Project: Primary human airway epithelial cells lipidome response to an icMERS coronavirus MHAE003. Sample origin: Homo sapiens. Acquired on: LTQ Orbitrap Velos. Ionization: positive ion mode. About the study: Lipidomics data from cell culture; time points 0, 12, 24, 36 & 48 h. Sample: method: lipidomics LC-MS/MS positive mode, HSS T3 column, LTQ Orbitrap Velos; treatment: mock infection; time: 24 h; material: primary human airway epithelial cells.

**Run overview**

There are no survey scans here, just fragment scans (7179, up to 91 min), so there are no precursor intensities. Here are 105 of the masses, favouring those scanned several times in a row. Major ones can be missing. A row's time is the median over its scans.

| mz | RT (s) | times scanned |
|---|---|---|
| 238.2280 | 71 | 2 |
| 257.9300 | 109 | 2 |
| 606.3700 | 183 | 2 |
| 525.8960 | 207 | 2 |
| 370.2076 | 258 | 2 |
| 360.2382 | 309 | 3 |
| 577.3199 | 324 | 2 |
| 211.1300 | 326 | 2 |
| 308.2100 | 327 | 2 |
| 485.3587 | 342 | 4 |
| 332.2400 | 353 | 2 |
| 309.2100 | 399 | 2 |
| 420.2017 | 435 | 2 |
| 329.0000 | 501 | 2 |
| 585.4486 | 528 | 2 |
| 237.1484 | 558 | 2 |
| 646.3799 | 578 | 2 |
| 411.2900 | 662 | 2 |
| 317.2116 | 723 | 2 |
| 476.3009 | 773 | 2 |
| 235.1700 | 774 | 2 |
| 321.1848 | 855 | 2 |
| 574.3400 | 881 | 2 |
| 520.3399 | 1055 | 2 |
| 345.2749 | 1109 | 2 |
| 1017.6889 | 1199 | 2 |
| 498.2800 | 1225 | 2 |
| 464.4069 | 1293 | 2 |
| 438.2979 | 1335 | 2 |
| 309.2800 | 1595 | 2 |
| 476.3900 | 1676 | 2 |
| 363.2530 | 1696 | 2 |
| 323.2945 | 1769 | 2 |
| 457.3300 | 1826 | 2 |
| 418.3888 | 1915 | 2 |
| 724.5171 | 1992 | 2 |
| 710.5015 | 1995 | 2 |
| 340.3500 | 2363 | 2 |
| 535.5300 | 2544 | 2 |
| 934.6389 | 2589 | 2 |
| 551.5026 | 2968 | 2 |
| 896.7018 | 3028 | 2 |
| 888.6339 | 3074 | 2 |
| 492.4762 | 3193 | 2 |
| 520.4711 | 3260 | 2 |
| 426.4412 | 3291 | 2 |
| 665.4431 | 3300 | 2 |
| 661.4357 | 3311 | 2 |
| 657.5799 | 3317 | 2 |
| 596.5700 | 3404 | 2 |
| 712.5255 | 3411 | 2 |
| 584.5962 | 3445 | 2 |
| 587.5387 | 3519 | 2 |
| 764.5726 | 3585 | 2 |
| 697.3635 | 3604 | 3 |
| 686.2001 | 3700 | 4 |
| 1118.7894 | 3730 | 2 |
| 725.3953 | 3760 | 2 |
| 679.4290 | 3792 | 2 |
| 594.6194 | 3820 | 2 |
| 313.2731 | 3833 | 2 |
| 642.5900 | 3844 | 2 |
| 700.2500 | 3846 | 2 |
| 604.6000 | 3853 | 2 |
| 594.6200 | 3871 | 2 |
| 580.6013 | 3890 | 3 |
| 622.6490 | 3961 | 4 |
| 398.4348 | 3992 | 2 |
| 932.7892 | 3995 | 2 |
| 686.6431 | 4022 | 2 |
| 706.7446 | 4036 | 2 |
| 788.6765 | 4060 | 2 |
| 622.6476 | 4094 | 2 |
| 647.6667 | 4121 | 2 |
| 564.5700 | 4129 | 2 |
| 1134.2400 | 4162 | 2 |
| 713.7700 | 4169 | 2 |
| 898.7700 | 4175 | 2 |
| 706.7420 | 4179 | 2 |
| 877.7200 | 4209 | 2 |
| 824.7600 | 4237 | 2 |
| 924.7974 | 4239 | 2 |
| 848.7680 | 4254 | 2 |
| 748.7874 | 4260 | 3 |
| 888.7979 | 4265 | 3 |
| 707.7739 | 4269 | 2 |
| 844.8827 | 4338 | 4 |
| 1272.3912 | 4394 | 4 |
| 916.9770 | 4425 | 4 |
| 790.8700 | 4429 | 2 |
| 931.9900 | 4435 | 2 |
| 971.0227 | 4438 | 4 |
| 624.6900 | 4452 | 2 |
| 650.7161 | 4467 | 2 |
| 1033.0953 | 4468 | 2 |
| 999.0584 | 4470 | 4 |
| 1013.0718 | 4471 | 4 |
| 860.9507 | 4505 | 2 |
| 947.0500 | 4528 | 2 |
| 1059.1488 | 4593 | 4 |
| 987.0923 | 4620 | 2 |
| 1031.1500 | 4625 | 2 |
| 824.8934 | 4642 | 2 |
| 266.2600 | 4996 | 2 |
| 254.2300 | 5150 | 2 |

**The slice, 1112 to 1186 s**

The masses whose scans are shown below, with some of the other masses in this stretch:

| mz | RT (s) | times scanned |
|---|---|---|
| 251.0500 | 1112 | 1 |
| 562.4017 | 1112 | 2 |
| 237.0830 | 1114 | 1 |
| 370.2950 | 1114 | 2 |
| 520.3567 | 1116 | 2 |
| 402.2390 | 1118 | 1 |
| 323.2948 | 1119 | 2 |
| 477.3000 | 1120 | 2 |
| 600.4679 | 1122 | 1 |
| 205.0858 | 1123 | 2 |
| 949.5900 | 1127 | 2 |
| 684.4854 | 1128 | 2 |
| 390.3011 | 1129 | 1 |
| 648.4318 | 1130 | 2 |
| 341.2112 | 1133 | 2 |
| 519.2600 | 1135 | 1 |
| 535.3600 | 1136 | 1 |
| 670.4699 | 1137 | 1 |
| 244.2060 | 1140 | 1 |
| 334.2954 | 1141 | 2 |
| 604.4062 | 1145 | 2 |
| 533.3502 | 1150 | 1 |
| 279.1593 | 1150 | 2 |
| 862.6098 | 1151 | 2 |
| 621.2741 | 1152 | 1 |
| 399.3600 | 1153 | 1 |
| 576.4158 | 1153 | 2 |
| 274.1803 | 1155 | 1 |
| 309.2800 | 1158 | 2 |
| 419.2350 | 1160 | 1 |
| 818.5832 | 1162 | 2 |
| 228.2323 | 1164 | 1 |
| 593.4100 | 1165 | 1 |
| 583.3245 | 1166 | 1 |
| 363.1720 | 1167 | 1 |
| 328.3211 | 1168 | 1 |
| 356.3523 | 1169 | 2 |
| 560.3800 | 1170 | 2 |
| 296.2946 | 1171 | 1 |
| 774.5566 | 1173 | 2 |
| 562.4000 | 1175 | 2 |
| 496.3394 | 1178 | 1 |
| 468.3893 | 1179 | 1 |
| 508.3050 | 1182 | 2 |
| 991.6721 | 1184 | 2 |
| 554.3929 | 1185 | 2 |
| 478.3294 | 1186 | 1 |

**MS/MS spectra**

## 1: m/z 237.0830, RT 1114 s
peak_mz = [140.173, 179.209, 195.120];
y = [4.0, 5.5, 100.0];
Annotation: Reads as inorganic or metal-containing ion. A better scan would help confirm this. (p = 0.91)

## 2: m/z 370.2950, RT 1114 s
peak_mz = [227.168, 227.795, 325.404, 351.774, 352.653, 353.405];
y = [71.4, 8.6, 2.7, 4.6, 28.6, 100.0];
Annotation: Tentative composition C21H40NO4+. Much of the strong signal is not assigned to this ion.

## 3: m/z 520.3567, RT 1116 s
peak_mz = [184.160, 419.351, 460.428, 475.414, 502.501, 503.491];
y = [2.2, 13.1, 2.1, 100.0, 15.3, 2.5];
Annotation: Tentative composition C30H51NO4P+. A better scan would help confirm this. Much of the strong signal is not assigned to this ion.

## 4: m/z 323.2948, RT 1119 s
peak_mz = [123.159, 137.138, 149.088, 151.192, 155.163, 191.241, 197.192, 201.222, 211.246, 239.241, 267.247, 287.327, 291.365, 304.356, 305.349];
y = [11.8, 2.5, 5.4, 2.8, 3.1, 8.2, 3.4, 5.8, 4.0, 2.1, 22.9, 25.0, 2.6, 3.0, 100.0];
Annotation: Ion formula C21H39O2+; adduct and structure open. A better scan would help confirm this. Much of the strong signal is not assigned to this ion.

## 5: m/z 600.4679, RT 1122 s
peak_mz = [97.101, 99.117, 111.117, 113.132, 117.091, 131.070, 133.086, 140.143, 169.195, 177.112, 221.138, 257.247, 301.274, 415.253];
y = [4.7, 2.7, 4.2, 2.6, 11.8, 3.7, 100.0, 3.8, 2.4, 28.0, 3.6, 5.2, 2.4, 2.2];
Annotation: Likely Polidocanol, CCCCCCCCCCCCOCCOCCOCCOCCOCCOCCOCCOCCOCCO or a close isomer (C30H62O10, [M+NH4]+). (p = 0.90). Likely class: Organooxygen compounds.
Peak assignments: 97.101 C7H13+ | 111.117 C8H15+ | 117.091 C6H13O2+ | 133.086 C6H13O3+ | 177.112 C8H17O4+ | 257.247 C16H33O2+

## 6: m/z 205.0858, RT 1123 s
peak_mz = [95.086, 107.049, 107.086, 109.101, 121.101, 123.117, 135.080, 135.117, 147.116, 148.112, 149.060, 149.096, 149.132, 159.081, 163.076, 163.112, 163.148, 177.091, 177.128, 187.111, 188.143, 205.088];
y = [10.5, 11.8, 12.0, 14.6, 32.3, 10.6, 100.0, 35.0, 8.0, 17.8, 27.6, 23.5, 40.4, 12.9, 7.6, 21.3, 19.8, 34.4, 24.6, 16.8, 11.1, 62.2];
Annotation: Tentative composition C12H13O3+. (p = 0.71).
Peak assignments: 107.049 C7H7O+ (loss of C5H6O2) | 107.086 C8H11+ (loss of C4H2O3) | 121.101 C9H13+ (loss of C3O3) | 135.080 C9H11O+ (loss of C3H2O2) | 149.060 C9H9O2+ (loss of C3H4O) | 149.096 C10H13O+ (loss of C2O2) | 159.081 C11H11O+ (loss of CH2O2) | 163.076 C10H11O2+ (loss of C2H2O) | 177.091 C11H13O2+ (loss of CO) | 205.088 C12H13O3+ precursor

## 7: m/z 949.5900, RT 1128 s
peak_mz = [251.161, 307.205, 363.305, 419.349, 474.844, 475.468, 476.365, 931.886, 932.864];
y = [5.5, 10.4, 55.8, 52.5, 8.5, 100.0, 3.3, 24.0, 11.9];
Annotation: Tentative composition C56H87O8P2+. A better scan would help confirm this.

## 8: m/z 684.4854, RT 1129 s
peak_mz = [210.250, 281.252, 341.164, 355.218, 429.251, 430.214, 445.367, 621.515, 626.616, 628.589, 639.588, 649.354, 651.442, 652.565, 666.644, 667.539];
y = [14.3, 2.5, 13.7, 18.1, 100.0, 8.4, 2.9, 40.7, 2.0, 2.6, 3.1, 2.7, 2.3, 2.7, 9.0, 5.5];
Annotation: Reads as siloxane background ion. A better scan would help confirm this. (p = 0.93)

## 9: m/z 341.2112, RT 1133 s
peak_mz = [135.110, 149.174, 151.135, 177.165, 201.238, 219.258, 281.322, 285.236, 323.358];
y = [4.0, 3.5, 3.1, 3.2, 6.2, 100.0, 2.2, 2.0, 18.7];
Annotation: Ion formula C22H29O3+; adduct and structure open. A better scan would help confirm this. Much of the strong signal is not assigned to this ion.

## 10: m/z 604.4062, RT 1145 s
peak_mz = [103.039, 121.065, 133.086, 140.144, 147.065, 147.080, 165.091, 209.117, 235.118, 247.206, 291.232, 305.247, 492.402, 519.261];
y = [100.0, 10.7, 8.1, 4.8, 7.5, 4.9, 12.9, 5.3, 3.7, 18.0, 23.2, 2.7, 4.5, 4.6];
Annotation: Tentatively CCCCCCCCCc1ccc(OCCOCCOCCOCCOCCOCCOCCOCC(=O)O)cc1 (C31H54O10, [M+NH4]+). (p = 0.64).
Structure candidates for C31H54O10 [M+NH4]+, most likely first: CCCCCCCCCc1ccc(OCCOCCOCCOCCOCCOCCOCCOCC(=O)O)cc1 0.64 | CCC(C)CCC(CC)c1ccc(OCCOCCOCCOCCOCCOCCOCCOCC(=O)O)cc1 0.06 | none of these 0.30
Peak assignments: 103.039 C4H7O3+ | 121.065 C8H9O+ | 133.086 C6H13O3+ | 147.065 C6H11O4+ | 147.080 C10H11O+ | 165.091 C10H13O2+ | 209.117 C12H17O3+ | 247.206 C17H27O+ | 291.232 C19H31O2+

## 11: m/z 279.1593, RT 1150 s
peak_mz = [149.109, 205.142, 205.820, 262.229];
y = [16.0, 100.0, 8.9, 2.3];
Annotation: Ion formula C16H23O4+; adduct and structure open. A better scan would help confirm this.

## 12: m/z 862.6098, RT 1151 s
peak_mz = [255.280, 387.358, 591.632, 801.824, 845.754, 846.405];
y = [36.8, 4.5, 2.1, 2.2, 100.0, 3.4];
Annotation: Tentative composition C42H88NO16+. A better scan would help confirm this. Much of the strong signal is not assigned to this ion.

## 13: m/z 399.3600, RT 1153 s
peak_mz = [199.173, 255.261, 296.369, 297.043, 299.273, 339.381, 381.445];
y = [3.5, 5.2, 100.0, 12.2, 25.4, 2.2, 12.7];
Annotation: Tentative composition C23H47N2O3+. A better scan would help confirm this. Much of the strong signal is not assigned to this ion.

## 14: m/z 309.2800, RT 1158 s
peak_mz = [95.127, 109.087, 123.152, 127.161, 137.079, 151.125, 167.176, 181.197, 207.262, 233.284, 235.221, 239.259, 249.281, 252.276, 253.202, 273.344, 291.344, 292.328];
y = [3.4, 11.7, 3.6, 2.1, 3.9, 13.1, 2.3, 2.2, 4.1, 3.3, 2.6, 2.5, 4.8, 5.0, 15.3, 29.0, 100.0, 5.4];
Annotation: Ion formula C20H37O2+; adduct and structure open. A better scan would help confirm this. Much of the strong signal is not assigned to this ion.

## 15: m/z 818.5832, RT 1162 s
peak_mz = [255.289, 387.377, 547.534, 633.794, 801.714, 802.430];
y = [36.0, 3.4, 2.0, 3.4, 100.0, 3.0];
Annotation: Ion formula C40H84NO15+; adduct and structure open. A better scan would help confirm this. Much of the strong signal is not assigned to this ion.

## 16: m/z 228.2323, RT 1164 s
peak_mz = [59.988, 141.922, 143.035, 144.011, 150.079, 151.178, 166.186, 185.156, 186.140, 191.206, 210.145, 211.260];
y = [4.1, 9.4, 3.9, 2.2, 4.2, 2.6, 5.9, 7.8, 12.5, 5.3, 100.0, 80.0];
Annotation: Tentative composition C14H30NO+. A better scan would help confirm this. Much of the strong signal is not assigned to this ion.

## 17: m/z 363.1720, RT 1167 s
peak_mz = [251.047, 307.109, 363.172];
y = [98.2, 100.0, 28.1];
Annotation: C20H28O4P+; most likely C20H27O4P as [M+H]+. No structure assigned. (p = 0.72). Likely class: Organic phosphoric acids and derivatives.
Structure candidates for C20H27O4P [M+H]+, most likely first: bis(4-tert-butylphenyl) hydrogen phosphate, CC(C)(C)c1ccc(OP(=O)(O)Oc2ccc(C(C)(C)C)cc2)cc1 0.28 | bis(2-tert-butylphenyl) hydrogen phosphate, CC(C)(C)c1ccccc1OP(=O)(O)Oc1ccccc1C(C)(C)C 0.08 | none of these 0.64
Peak assignments: 251.047 C12H12O4P+ | 307.109 C16H20O4P+ (loss of C4H8) | 363.172 C20H28O4P+ precursor

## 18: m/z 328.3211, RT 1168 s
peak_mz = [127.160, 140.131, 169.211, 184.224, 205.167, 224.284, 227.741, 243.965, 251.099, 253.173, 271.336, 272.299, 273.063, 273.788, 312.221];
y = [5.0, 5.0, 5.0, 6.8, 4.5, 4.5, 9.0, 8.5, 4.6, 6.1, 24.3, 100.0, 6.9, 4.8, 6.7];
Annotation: Ion formula C20H42NO2+; adduct and structure open. Much of the strong signal is not assigned to this ion.

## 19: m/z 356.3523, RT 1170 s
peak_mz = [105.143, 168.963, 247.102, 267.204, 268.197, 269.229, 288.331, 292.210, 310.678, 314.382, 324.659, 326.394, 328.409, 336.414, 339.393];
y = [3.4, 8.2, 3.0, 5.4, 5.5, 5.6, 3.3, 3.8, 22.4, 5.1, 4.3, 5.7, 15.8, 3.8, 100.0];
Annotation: Ion formula C22H46NO2+; adduct and structure open. Much of the strong signal is not assigned to this ion.

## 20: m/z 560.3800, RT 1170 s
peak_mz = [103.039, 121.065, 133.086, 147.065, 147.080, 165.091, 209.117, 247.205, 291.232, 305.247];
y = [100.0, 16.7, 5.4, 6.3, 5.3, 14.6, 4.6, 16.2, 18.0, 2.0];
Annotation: Tentatively CCCCCCCCCc1ccc(OCCOCCOCCOCCOCCOCCOCC(=O)O)cc1 or a related isomer (C29H50O9, [M+NH4]+). (p = 0.50).
Structure candidates for C29H50O9 [M+NH4]+, most likely first: CCCCCCCCCc1ccc(OCCOCCOCCOCCOCCOCCOCC(=O)O)cc1 0.20 | CCC(C)CCC(CC)c1ccc(OCCOCCOCCOCCOCCOCCOCC(=O)O)cc1 0.06 | none of these 0.74
Peak assignments: 103.039 C4H7O3+ | 121.065 C8H9O+ | 133.086 C6H13O3+ | 147.065 C6H11O4+ | 147.080 C10H11O+ | 165.091 C10H13O2+ | 209.117 C12H17O3+ | 247.205 C17H27O+ | 291.232 C19H31O2+

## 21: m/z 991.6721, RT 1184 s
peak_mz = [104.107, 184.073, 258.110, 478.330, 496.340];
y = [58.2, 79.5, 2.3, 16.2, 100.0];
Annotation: Ion formula C48H101N2O14P2+; adduct and structure open. (p = 0.99). Likely class: Glycerophospholipids.
Peak assignments: 104.107 C5H14NO+ | 184.073 C5H15NO4P+

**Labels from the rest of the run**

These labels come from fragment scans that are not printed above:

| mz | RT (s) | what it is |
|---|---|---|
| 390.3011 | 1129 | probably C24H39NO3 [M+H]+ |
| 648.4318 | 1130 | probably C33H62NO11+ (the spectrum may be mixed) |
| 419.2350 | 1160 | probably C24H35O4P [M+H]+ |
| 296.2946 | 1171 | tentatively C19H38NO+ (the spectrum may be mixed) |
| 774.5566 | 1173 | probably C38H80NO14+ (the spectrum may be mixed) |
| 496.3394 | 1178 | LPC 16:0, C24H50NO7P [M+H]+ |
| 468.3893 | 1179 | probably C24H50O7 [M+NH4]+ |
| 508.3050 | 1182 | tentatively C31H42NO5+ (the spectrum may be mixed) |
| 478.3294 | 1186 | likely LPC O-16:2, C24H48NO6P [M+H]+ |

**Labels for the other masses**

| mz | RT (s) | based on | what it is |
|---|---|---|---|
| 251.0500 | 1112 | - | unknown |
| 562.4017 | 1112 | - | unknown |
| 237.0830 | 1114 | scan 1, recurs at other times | probably an inorganic or metal-containing ion (perhaps background, or a peak's tail) |
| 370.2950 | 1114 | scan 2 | tentatively C21H40NO4+ (the spectrum may be mixed) |
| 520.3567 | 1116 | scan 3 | tentatively C30H51NO4P+ (the spectrum may be mixed) |
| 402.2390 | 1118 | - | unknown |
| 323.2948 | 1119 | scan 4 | probably C21H39O2+ (the spectrum may be mixed) |
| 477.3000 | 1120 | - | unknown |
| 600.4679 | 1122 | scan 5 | likely Polidocanol or an isomer, C30H62O10 [M+NH4]+, usually a lab contaminant |
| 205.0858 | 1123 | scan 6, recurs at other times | tentatively C12H13O3+ (perhaps background, or a peak's tail) |
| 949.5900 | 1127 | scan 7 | tentatively C56H87O8P2+ |
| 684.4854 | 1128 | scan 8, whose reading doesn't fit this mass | unknown |
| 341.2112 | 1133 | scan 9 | probably C22H29O3+ (the spectrum may be mixed) |
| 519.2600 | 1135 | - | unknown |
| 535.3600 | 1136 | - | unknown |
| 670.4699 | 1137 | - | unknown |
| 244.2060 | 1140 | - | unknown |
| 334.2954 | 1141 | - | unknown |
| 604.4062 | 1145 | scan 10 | tentatively CCCCCCCCCc1ccc(OCCOCCOCCOCCOCCOCCOCCOCC(=O)O)cc1, C31H54O10 [M+NH4]+, usually a lab contaminant |
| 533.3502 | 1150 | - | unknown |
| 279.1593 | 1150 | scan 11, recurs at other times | probably C16H23O4+ (perhaps background, or a peak's tail) |
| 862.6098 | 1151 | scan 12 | tentatively C42H88NO16+ (the spectrum may be mixed) |
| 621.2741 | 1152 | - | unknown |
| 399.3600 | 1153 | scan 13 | tentatively C23H47N2O3+ (the spectrum may be mixed) |
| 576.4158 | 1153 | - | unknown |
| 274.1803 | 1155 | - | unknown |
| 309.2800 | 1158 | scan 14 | probably C20H37O2+ (the spectrum may be mixed) |
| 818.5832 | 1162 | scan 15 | probably C40H84NO15+ (the spectrum may be mixed) |
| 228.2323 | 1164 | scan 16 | tentatively C14H30NO+ (the spectrum may be mixed) |
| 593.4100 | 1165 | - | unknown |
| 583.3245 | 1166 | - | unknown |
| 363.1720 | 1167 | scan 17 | probably C20H27O4P [M+H]+ |
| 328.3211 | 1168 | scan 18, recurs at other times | probably C20H42NO2+ (the spectrum may be mixed) (perhaps background, or a peak's tail) |
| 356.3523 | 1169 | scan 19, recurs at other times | probably C22H46NO2+ (the spectrum may be mixed) (perhaps background, or a peak's tail) |
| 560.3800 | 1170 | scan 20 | tentatively CCCCCCCCCc1ccc(OCCOCCOCCOCCOCCOCCOCC(=O)O)cc1 or an isomer, C29H50O9 [M+NH4]+, usually a lab contaminant |
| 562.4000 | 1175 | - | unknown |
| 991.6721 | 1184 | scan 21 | C48H101N2O14P2+ |
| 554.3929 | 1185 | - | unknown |